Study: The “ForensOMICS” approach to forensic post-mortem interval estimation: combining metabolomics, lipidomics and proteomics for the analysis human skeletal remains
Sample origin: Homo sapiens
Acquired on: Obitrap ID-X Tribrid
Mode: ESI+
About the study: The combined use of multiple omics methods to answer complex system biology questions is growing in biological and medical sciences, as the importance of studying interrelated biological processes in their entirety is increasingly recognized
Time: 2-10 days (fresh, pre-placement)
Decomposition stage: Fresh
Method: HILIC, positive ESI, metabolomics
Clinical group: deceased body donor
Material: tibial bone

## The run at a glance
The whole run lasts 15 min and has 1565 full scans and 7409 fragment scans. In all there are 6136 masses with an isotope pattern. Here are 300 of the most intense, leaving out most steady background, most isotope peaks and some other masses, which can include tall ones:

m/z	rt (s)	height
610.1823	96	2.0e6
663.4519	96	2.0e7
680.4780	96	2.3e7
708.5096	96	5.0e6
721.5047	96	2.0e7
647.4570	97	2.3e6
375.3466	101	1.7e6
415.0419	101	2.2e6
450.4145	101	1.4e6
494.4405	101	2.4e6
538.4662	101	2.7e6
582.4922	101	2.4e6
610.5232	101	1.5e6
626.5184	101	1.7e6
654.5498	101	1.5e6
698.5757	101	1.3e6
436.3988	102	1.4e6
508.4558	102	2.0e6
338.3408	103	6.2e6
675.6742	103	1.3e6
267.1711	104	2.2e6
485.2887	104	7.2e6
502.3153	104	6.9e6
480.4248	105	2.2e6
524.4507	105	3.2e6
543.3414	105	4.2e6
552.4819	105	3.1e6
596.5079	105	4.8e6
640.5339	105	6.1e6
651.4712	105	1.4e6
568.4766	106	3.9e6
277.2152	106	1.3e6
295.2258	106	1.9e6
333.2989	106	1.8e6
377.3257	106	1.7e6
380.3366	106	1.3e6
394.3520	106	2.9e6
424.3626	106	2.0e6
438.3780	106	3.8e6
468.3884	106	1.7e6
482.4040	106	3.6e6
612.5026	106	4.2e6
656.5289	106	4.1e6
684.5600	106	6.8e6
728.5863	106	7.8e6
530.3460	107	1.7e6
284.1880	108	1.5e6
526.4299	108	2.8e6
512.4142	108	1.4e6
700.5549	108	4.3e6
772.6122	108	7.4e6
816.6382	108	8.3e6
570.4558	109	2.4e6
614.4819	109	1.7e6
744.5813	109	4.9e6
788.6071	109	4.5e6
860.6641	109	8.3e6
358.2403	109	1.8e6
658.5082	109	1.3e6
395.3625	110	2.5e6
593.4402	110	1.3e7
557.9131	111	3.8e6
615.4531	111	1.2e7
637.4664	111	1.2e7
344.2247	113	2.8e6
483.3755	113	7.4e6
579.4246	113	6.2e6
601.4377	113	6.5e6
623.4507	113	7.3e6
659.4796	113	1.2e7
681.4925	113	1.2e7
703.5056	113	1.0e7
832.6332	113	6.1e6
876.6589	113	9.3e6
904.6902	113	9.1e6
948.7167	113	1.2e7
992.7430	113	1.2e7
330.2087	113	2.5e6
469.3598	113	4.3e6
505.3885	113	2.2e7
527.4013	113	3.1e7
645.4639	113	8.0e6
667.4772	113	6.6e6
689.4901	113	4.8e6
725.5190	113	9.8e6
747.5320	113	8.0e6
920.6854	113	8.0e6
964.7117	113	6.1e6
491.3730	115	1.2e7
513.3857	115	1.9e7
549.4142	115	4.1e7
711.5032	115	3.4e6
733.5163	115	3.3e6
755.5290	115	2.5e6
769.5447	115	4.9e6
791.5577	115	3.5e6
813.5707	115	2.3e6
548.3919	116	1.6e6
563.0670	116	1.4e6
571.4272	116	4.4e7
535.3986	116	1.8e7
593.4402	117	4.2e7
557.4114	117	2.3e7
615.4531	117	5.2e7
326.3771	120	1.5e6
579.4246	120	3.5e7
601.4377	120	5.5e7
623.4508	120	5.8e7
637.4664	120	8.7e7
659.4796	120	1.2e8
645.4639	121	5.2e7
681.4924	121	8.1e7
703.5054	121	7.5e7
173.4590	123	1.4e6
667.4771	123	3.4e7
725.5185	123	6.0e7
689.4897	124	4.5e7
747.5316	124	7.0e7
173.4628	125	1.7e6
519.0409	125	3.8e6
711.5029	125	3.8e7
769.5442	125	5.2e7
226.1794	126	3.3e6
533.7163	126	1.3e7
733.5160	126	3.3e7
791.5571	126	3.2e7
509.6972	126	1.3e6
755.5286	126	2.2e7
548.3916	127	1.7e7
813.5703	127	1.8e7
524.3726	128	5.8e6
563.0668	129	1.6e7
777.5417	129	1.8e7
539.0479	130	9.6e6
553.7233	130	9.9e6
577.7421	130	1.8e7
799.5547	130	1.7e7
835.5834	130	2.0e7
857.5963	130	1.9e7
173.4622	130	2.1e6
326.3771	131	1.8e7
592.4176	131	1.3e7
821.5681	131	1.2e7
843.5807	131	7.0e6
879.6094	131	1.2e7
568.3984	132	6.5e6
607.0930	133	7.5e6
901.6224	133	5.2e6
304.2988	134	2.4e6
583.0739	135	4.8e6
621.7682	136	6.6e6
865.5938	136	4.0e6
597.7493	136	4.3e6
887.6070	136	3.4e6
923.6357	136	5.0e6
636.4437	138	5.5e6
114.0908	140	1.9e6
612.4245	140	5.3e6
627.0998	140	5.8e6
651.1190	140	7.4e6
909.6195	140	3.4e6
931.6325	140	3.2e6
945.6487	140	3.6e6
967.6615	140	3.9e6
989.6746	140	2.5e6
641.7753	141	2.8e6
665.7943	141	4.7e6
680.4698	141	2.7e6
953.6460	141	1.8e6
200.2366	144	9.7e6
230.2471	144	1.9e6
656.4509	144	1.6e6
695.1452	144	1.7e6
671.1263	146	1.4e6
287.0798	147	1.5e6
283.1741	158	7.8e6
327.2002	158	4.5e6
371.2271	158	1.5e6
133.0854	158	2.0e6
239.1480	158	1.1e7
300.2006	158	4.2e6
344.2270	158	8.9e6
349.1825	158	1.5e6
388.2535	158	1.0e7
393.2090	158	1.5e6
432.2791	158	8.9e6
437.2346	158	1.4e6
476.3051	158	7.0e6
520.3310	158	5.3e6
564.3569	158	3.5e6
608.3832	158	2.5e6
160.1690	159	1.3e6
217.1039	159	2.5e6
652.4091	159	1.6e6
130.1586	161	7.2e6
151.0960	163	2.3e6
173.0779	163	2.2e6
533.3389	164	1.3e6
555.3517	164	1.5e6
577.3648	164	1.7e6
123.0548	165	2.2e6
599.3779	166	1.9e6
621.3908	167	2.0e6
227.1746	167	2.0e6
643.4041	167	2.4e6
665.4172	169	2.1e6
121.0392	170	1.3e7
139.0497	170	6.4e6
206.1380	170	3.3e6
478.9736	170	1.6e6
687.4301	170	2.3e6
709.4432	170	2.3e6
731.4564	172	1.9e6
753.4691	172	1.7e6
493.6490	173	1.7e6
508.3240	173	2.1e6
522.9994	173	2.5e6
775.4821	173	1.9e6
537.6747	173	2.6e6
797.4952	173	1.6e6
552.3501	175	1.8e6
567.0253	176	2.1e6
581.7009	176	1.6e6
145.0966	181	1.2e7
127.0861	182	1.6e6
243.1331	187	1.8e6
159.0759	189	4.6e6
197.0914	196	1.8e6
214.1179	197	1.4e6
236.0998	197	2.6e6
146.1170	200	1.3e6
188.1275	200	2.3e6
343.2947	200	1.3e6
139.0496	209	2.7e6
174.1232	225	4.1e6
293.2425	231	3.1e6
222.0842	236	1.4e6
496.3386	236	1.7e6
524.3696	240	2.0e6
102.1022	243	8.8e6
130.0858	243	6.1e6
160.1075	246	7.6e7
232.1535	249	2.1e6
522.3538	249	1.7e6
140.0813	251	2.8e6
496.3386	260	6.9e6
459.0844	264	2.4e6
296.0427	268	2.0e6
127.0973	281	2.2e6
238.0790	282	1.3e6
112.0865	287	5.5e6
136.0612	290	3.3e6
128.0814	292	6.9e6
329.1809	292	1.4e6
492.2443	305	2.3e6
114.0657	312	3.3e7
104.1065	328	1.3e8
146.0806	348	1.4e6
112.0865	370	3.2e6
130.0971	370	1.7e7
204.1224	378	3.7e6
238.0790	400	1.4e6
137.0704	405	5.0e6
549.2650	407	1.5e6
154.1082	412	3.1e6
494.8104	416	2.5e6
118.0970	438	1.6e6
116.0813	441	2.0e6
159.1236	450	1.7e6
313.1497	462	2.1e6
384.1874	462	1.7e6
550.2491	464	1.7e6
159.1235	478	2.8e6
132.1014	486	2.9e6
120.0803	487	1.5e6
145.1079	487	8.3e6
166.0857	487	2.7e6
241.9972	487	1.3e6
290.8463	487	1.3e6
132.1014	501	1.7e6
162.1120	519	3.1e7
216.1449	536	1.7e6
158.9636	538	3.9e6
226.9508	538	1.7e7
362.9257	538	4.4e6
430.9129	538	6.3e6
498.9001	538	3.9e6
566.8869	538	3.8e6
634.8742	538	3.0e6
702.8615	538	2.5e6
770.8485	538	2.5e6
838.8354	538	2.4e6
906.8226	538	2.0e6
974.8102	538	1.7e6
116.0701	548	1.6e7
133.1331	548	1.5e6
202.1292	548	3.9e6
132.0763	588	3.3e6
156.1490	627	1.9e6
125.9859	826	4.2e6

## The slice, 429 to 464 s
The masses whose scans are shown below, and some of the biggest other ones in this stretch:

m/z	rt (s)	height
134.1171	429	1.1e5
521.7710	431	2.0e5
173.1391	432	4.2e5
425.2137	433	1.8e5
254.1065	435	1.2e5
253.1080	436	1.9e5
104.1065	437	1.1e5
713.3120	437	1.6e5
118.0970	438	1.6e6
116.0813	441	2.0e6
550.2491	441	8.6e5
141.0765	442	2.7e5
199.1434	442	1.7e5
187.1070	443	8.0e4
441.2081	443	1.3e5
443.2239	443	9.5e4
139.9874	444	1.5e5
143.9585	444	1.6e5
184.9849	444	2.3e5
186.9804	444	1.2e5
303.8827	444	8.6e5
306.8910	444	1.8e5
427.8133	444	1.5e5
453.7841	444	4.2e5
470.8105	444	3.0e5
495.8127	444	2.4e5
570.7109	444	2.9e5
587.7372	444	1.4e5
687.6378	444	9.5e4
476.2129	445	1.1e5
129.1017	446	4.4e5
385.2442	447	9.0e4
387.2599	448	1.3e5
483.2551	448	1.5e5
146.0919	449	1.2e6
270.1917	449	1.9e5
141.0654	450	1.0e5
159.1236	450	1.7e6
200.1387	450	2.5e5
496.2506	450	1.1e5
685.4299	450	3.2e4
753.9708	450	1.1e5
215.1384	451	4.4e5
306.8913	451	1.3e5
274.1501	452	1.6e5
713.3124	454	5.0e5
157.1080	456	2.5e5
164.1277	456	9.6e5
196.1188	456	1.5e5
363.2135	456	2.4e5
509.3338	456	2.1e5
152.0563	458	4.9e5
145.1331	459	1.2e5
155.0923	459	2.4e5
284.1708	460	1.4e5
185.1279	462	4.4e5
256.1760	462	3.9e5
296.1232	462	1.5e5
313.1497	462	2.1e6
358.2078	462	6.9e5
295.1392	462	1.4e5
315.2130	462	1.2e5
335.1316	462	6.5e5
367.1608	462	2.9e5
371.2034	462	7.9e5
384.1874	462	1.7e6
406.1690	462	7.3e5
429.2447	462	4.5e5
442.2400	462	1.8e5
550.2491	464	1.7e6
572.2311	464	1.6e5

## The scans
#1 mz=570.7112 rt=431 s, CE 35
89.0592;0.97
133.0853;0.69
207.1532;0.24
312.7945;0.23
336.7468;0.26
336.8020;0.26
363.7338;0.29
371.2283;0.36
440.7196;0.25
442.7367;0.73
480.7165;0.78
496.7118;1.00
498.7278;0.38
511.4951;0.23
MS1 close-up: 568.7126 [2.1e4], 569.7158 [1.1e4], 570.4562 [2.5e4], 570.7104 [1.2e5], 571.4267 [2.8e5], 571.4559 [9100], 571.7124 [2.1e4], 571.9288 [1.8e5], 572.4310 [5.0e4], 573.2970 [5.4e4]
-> Reads as inorganic or metal-containing ion.

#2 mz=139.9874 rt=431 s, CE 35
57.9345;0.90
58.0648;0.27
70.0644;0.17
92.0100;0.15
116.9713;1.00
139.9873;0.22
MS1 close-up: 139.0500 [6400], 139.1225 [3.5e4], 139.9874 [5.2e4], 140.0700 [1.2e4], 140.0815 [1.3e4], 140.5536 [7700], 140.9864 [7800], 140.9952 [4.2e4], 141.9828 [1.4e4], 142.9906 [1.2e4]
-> Reads as inorganic or metal-containing ion. A better scan would help confirm this.

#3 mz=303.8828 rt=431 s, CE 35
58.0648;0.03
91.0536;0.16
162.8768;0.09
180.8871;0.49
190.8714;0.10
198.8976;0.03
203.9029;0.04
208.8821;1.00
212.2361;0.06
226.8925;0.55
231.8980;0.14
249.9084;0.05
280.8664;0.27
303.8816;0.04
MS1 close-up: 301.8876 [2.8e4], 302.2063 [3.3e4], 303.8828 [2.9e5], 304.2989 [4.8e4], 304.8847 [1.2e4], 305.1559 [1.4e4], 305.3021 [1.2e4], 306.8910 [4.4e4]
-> Reads as inorganic or metal-containing ion.

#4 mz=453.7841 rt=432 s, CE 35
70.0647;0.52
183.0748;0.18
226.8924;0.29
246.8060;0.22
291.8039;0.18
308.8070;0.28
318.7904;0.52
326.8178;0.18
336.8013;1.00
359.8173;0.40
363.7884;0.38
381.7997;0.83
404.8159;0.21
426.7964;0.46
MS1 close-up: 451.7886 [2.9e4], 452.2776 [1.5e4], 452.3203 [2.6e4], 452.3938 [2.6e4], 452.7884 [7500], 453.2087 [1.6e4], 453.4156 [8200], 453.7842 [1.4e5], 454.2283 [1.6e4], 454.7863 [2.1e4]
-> Reads as inorganic or metal-containing ion.

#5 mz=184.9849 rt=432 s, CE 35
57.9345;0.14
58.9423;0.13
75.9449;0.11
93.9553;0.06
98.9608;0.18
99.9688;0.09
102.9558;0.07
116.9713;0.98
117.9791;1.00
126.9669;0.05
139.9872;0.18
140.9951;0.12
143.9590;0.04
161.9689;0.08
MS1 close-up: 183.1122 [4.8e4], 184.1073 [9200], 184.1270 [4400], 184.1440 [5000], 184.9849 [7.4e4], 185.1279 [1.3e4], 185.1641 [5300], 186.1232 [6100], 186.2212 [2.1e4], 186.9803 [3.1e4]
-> Reads as inorganic or metal-containing ion.

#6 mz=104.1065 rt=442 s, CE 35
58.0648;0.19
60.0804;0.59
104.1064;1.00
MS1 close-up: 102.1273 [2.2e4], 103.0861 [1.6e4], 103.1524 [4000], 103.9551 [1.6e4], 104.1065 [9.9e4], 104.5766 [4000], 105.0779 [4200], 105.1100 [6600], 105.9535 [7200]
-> Tentatively Choline, C[N+](C)(C)CCO (C5H14NO, [M]+).
Fragment ions: 104.1064 C5H14NO+ precursor; 60.0804 C3H10N+ loss of C2H4O; 58.0648 C3H8N+ loss of C2H6O
Ranked candidates for C5H14NO [M]+: Choline, C[N+](C)(C)CCO (0.58); not listed (0.42)

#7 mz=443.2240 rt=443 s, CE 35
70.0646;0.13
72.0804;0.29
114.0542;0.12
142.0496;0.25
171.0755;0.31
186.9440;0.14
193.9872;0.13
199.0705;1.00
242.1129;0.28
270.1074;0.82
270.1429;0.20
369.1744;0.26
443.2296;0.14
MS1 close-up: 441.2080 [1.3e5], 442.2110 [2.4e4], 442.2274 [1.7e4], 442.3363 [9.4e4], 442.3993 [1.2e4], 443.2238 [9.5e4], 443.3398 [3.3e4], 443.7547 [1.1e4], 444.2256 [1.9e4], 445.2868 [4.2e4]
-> No formula scored well. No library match.

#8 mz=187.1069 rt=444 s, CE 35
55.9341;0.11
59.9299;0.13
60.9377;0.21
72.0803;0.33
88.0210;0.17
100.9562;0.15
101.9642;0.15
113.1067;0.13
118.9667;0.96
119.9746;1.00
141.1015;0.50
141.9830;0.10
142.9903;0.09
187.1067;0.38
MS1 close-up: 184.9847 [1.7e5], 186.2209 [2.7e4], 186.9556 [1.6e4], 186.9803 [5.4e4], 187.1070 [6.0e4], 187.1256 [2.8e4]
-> Mass differences fit CH2O2 to 141.1015. No formula scored well. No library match. The spectrum may be mixed.

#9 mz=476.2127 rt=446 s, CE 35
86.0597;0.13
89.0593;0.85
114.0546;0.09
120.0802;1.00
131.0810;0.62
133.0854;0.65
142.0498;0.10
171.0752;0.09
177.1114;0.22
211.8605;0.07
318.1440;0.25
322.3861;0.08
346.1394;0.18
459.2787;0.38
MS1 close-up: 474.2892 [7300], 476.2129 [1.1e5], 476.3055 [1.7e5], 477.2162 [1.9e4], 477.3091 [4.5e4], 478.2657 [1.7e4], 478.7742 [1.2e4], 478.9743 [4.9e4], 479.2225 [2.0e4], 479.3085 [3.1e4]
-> Ion formula probably C22H30N5O7+. The spectrum may be mixed.
Fragment ions: 318.1440 C16H20N3O4+; 177.1114 C8H17O4+; 171.0752 C7H11N2O3+; 142.0498 C6H8NO3+; 133.0854 C6H13O3+; 131.0810 C5H11N2O2+; 120.0802 C8H10N+; 114.0546 C5H8NO2+; 89.0593 C4H9O2+; 86.0597 C4H8NO+

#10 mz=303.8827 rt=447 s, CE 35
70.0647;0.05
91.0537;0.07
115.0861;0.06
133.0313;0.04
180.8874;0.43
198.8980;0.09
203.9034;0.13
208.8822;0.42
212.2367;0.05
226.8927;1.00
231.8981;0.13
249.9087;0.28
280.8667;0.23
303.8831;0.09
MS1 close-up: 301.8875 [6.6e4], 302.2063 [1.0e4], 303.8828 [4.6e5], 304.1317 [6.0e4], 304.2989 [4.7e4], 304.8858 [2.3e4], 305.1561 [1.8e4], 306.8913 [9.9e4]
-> Reads as inorganic or metal-containing ion.

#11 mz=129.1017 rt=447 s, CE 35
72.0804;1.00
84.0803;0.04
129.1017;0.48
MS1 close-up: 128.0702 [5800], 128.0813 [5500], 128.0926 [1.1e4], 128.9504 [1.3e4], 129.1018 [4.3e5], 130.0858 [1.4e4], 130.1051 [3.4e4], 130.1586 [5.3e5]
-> Likely formula C6H12N2O ([M+H]+, ion C6H13N2O+).
Fragment ions: 129.1017 C6H13N2O+ precursor; 84.0803 C5H10N+ loss of CH3NO; 72.0804 C4H10N+ loss of C2H3NO

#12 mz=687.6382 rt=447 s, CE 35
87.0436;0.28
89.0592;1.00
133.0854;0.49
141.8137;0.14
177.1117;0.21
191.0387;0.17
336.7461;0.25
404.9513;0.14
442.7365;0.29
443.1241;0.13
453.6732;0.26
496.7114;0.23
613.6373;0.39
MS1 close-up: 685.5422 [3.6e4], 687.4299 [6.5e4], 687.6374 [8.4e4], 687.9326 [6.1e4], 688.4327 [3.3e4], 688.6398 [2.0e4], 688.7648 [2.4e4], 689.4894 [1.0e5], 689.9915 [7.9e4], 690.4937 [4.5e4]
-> Mass differences fit C2H2O3 to 613.6373. No formula scored well. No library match. The spectrum may be mixed.

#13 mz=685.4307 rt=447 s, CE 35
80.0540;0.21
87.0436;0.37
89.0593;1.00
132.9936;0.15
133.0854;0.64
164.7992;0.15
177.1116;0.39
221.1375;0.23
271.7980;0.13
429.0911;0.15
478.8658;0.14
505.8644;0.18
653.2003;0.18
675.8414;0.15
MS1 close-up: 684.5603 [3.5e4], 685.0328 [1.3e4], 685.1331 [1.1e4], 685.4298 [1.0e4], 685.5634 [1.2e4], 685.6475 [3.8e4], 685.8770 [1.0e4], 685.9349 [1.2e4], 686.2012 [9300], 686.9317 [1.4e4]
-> No formula scored well. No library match. The spectrum may be mixed.

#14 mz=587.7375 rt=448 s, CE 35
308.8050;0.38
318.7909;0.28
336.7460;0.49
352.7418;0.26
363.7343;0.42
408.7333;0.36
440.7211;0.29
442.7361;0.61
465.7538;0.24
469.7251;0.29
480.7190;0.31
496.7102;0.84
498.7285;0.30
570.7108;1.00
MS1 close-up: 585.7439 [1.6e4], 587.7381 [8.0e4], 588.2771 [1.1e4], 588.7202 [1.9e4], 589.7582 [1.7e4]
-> Reads as inorganic or metal-containing ion.

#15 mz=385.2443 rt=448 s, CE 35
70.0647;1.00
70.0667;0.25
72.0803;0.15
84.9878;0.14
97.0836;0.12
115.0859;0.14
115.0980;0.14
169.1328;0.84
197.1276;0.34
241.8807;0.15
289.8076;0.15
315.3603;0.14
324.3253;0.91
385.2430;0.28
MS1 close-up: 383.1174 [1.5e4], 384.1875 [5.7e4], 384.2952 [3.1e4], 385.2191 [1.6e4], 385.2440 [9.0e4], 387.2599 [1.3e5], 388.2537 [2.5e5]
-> Ion formula probably C18H33N4O5+.
Fragment ions: 385.2430 C18H33N4O5+ precursor; 197.1276 C10H17N2O2+; 169.1328 C9H17N2O+; 115.0980 C4H11N4+; 115.0859 C5H11N2O+; 72.0803 C4H10N+; 70.0647 C4H8N+

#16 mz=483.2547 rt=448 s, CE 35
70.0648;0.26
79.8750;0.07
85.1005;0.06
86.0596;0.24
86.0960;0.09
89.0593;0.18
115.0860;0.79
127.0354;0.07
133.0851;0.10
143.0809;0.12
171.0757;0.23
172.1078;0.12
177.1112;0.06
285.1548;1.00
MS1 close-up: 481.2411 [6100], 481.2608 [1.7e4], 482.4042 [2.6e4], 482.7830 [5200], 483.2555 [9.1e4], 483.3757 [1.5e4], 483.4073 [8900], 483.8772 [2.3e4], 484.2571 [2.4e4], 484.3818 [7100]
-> No formula scored well. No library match.

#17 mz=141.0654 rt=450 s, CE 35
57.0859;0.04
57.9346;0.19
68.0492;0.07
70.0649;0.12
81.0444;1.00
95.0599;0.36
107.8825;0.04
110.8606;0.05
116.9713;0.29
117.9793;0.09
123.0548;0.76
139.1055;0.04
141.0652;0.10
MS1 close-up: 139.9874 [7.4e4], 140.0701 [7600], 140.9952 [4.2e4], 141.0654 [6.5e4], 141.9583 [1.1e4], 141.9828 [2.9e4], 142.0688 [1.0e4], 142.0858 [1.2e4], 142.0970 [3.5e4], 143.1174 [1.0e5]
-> Tentatively imidazole propionate, O=C(O)CCc1c[nH]cn1 (C6H8N2O2, [M+H]+).
Fragment ions: 141.0652 C6H9N2O2+ precursor; 123.0548 C6H7N2O+ loss of H2O; 95.0599 C5H7N2+ loss of CH2O2; 81.0444 C4H5N2+ loss of C2H4O2; 70.0649 C4H8N+ loss of C2HNO2; 68.0492 C4H6N+ loss of C2H3NO2
Ranked candidates for C6H8N2O2 [M+H]+: imidazole propionate, O=C(O)CCc1c[nH]cn1 (0.51); 2-(1,2-dihydropyrazin-2-yl)acetic acid, O=C(O)CC1C=NC=CN1 (0.05); not listed (0.44)

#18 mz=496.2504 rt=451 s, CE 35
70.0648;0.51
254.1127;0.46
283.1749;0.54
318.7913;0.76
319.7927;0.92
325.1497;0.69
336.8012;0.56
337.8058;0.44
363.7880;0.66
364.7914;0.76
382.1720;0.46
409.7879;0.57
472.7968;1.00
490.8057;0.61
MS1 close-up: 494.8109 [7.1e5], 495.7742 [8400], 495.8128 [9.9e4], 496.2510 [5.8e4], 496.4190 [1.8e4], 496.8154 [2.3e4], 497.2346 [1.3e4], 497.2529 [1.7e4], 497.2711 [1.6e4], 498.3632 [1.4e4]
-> No formula scored well. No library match. The spectrum may be mixed.

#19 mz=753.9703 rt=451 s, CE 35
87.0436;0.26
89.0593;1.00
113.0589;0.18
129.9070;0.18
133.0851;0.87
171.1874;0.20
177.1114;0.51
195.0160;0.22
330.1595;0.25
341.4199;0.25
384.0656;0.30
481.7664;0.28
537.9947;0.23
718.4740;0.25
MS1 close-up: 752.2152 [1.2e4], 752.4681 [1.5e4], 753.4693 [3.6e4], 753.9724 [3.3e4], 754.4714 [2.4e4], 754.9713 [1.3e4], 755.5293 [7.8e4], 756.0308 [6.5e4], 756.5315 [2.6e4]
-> No formula scored well. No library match. The spectrum may be mixed.

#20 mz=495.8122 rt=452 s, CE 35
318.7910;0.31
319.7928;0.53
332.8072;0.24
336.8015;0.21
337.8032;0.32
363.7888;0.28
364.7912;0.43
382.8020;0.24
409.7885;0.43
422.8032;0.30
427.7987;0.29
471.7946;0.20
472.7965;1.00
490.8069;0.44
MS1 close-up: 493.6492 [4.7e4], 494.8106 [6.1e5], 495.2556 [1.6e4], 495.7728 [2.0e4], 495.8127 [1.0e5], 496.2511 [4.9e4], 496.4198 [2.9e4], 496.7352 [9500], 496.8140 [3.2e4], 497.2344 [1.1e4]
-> Reads as inorganic or metal-containing ion. The spectrum may be mixed.

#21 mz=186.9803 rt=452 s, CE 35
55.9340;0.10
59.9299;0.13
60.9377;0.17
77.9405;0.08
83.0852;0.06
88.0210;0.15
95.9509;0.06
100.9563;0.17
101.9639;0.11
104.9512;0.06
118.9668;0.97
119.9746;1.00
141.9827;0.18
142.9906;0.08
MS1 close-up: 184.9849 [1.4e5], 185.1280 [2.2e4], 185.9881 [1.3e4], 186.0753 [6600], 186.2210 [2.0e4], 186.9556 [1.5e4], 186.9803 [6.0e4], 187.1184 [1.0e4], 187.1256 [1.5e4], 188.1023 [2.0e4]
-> Reads as inorganic or metal-containing ion.

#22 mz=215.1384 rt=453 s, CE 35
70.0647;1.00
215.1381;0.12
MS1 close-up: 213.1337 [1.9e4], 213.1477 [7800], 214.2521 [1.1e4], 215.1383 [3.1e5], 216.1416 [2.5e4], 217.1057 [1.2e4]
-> Ion formula probably C10H19N2O3+. Class: Carboxylic acids and derivatives.
Fragment ions: 215.1381 C10H19N2O3+ precursor; 70.0647 C4H8N+
Ranked candidates for C10H18N2O3 [M+H]+: H-Pro-Val-OH, CC(C)C(NC(=O)C1CCCN1)C(=O)O (0.14); not listed (0.86)

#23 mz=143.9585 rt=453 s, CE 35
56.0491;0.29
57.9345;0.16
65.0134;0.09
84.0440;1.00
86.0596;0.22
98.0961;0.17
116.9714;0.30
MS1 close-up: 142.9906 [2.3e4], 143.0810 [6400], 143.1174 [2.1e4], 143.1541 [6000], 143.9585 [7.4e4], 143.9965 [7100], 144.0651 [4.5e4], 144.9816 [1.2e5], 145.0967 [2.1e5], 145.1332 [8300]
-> Reads as inorganic or metal-containing ion. A better scan would help confirm this.

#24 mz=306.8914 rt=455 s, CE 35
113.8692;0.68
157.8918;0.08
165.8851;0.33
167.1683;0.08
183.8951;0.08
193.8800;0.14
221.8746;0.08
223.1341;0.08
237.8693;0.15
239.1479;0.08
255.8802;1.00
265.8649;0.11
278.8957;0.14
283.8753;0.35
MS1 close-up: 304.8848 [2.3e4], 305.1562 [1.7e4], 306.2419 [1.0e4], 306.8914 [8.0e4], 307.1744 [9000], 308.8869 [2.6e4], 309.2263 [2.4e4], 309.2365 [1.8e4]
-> Reads as inorganic or metal-containing ion.

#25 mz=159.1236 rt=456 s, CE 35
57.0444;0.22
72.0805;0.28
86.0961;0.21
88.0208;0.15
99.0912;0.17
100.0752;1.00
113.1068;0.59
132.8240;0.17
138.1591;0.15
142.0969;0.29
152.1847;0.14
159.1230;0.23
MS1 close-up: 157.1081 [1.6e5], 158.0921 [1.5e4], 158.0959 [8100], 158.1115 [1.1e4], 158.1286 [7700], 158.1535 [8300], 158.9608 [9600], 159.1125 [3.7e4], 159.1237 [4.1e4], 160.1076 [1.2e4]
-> Likely formula C6H14N4O ([M+H]+, ion C6H15N4O+).
Fragment ions: 159.1230 C6H15N4O+ precursor; 142.0969 C6H12N3O+ loss of NH3; 100.0752 C5H10NO+ loss of CH5N3; 99.0912 C5H11N2+ loss of CH4N2O; 86.0961 C5H12N+ loss of CH3N3O; 72.0805 C4H10N+ loss of C2H5N3O; 57.0444 C2H5N2+

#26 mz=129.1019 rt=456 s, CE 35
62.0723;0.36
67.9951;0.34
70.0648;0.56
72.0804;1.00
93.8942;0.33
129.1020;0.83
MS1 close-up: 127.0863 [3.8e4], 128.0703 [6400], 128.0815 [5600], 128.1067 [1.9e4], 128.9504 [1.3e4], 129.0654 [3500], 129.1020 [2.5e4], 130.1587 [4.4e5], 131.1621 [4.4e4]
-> Composition C6H13N2O+; not identified further.
Fragment ions: 129.1020 C6H13N2O+ precursor; 72.0804 C4H10N+ loss of C2H3NO; 70.0648 C4H8N+ loss of C2H5NO

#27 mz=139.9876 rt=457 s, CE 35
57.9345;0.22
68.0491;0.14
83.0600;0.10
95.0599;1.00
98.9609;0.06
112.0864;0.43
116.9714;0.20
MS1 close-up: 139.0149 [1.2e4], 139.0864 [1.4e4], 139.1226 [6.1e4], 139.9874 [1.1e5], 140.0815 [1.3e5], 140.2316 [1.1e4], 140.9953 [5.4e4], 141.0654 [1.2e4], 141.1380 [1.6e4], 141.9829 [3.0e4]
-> Reads as inorganic or metal-containing ion. A better scan would help confirm this. The spectrum may be mixed.

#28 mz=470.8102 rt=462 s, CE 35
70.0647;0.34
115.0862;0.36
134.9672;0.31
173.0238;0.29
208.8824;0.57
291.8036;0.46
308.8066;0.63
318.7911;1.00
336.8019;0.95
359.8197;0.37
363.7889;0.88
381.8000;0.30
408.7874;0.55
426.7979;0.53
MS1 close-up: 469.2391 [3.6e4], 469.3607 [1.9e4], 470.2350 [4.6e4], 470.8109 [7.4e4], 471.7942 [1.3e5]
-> Reads as inorganic or metal-containing ion.

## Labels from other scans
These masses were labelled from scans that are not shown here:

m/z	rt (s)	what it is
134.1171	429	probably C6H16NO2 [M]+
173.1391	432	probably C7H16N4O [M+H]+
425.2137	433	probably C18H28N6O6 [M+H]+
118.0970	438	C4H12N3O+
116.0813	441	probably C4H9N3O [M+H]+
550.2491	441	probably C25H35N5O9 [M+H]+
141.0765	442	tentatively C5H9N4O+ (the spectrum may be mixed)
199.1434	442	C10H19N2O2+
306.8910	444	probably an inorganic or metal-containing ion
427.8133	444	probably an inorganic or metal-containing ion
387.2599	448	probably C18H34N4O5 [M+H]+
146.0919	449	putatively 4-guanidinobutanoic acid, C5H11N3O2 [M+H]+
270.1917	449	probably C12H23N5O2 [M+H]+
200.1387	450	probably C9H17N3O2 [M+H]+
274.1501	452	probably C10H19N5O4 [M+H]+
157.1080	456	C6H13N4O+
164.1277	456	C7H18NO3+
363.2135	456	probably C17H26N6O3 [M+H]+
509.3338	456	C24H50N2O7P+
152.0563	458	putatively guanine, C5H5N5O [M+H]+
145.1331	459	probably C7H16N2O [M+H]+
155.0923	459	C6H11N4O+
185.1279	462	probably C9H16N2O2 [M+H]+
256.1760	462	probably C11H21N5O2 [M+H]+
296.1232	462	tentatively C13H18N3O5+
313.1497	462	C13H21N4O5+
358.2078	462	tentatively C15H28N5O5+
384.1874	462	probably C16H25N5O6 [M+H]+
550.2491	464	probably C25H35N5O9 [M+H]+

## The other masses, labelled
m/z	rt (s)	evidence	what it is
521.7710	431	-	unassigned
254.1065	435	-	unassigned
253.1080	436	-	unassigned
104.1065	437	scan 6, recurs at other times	tentatively Choline, C5H14NO [M]+ (perhaps background, or a peak's tail)
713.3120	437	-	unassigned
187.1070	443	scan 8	unassigned
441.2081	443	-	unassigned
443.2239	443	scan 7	unassigned
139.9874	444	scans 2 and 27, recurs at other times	probably an inorganic or metal-containing ion (perhaps background, or a peak's tail)
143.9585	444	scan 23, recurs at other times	probably an inorganic or metal-containing ion (perhaps background, or a peak's tail)
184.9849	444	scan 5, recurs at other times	probably an inorganic or metal-containing ion (perhaps background, or a peak's tail)
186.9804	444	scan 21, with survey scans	probably an isotope peak of 184.9849
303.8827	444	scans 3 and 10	probably an inorganic or metal-containing ion
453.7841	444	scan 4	probably an inorganic or metal-containing ion
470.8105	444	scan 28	probably an inorganic or metal-containing ion
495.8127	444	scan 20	probably an inorganic or metal-containing ion
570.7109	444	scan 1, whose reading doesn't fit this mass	unassigned
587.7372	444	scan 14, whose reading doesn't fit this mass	unassigned
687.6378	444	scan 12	unassigned
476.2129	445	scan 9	tentatively C22H30N5O7+ (the spectrum may be mixed)
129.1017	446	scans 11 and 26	probably C6H12N2O [M+H]+
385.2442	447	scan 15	tentatively C18H33N4O5+
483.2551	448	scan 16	unassigned
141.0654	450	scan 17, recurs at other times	tentatively imidazole propionate, C6H8N2O2 [M+H]+ (perhaps background, or a peak's tail)
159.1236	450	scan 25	probably C6H14N4O [M+H]+
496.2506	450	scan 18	unassigned
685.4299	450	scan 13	unassigned
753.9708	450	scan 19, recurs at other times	unassigned (perhaps background, or a peak's tail)
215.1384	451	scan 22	tentatively C10H19N2O3+
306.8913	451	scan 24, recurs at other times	probably an inorganic or metal-containing ion (perhaps background, or a peak's tail)
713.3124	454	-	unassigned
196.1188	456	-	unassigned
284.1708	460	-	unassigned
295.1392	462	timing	probably [M+H-H2O]+ of the molecule that gives 313.1497 (C13H20N4O5)
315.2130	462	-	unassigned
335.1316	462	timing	probably [M+Na]+ of the molecule that gives 313.1497 (C13H20N4O5)
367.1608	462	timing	probably [M+H-NH3]+ of the molecule that gives 384.1874 (C16H25N5O6)
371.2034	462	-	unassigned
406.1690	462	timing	probably [M+Na]+ of the molecule that gives 384.1874 (C16H25N5O6)
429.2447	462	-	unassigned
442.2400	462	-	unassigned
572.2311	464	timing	probably [M+Na]+ of the molecule that gives 550.2491 (C25H35N5O9)

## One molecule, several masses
- At 462 s, 3 masses probably come from one molecule, C13H20N4O5: 313.1497 [M+H]+, 335.1316 [M+Na]+ and 295.1392 [M+H-H2O]+.
- At 462 s, 3 masses probably come from one molecule, C16H25N5O6: 384.1874 [M+H]+, 406.1690 [M+Na]+ and 367.1608 [M+H-NH3]+.
- At 464 s, 2 masses probably come from one molecule, C25H35N5O9: 550.2491 [M+H]+ and 572.2311 [M+Na]+.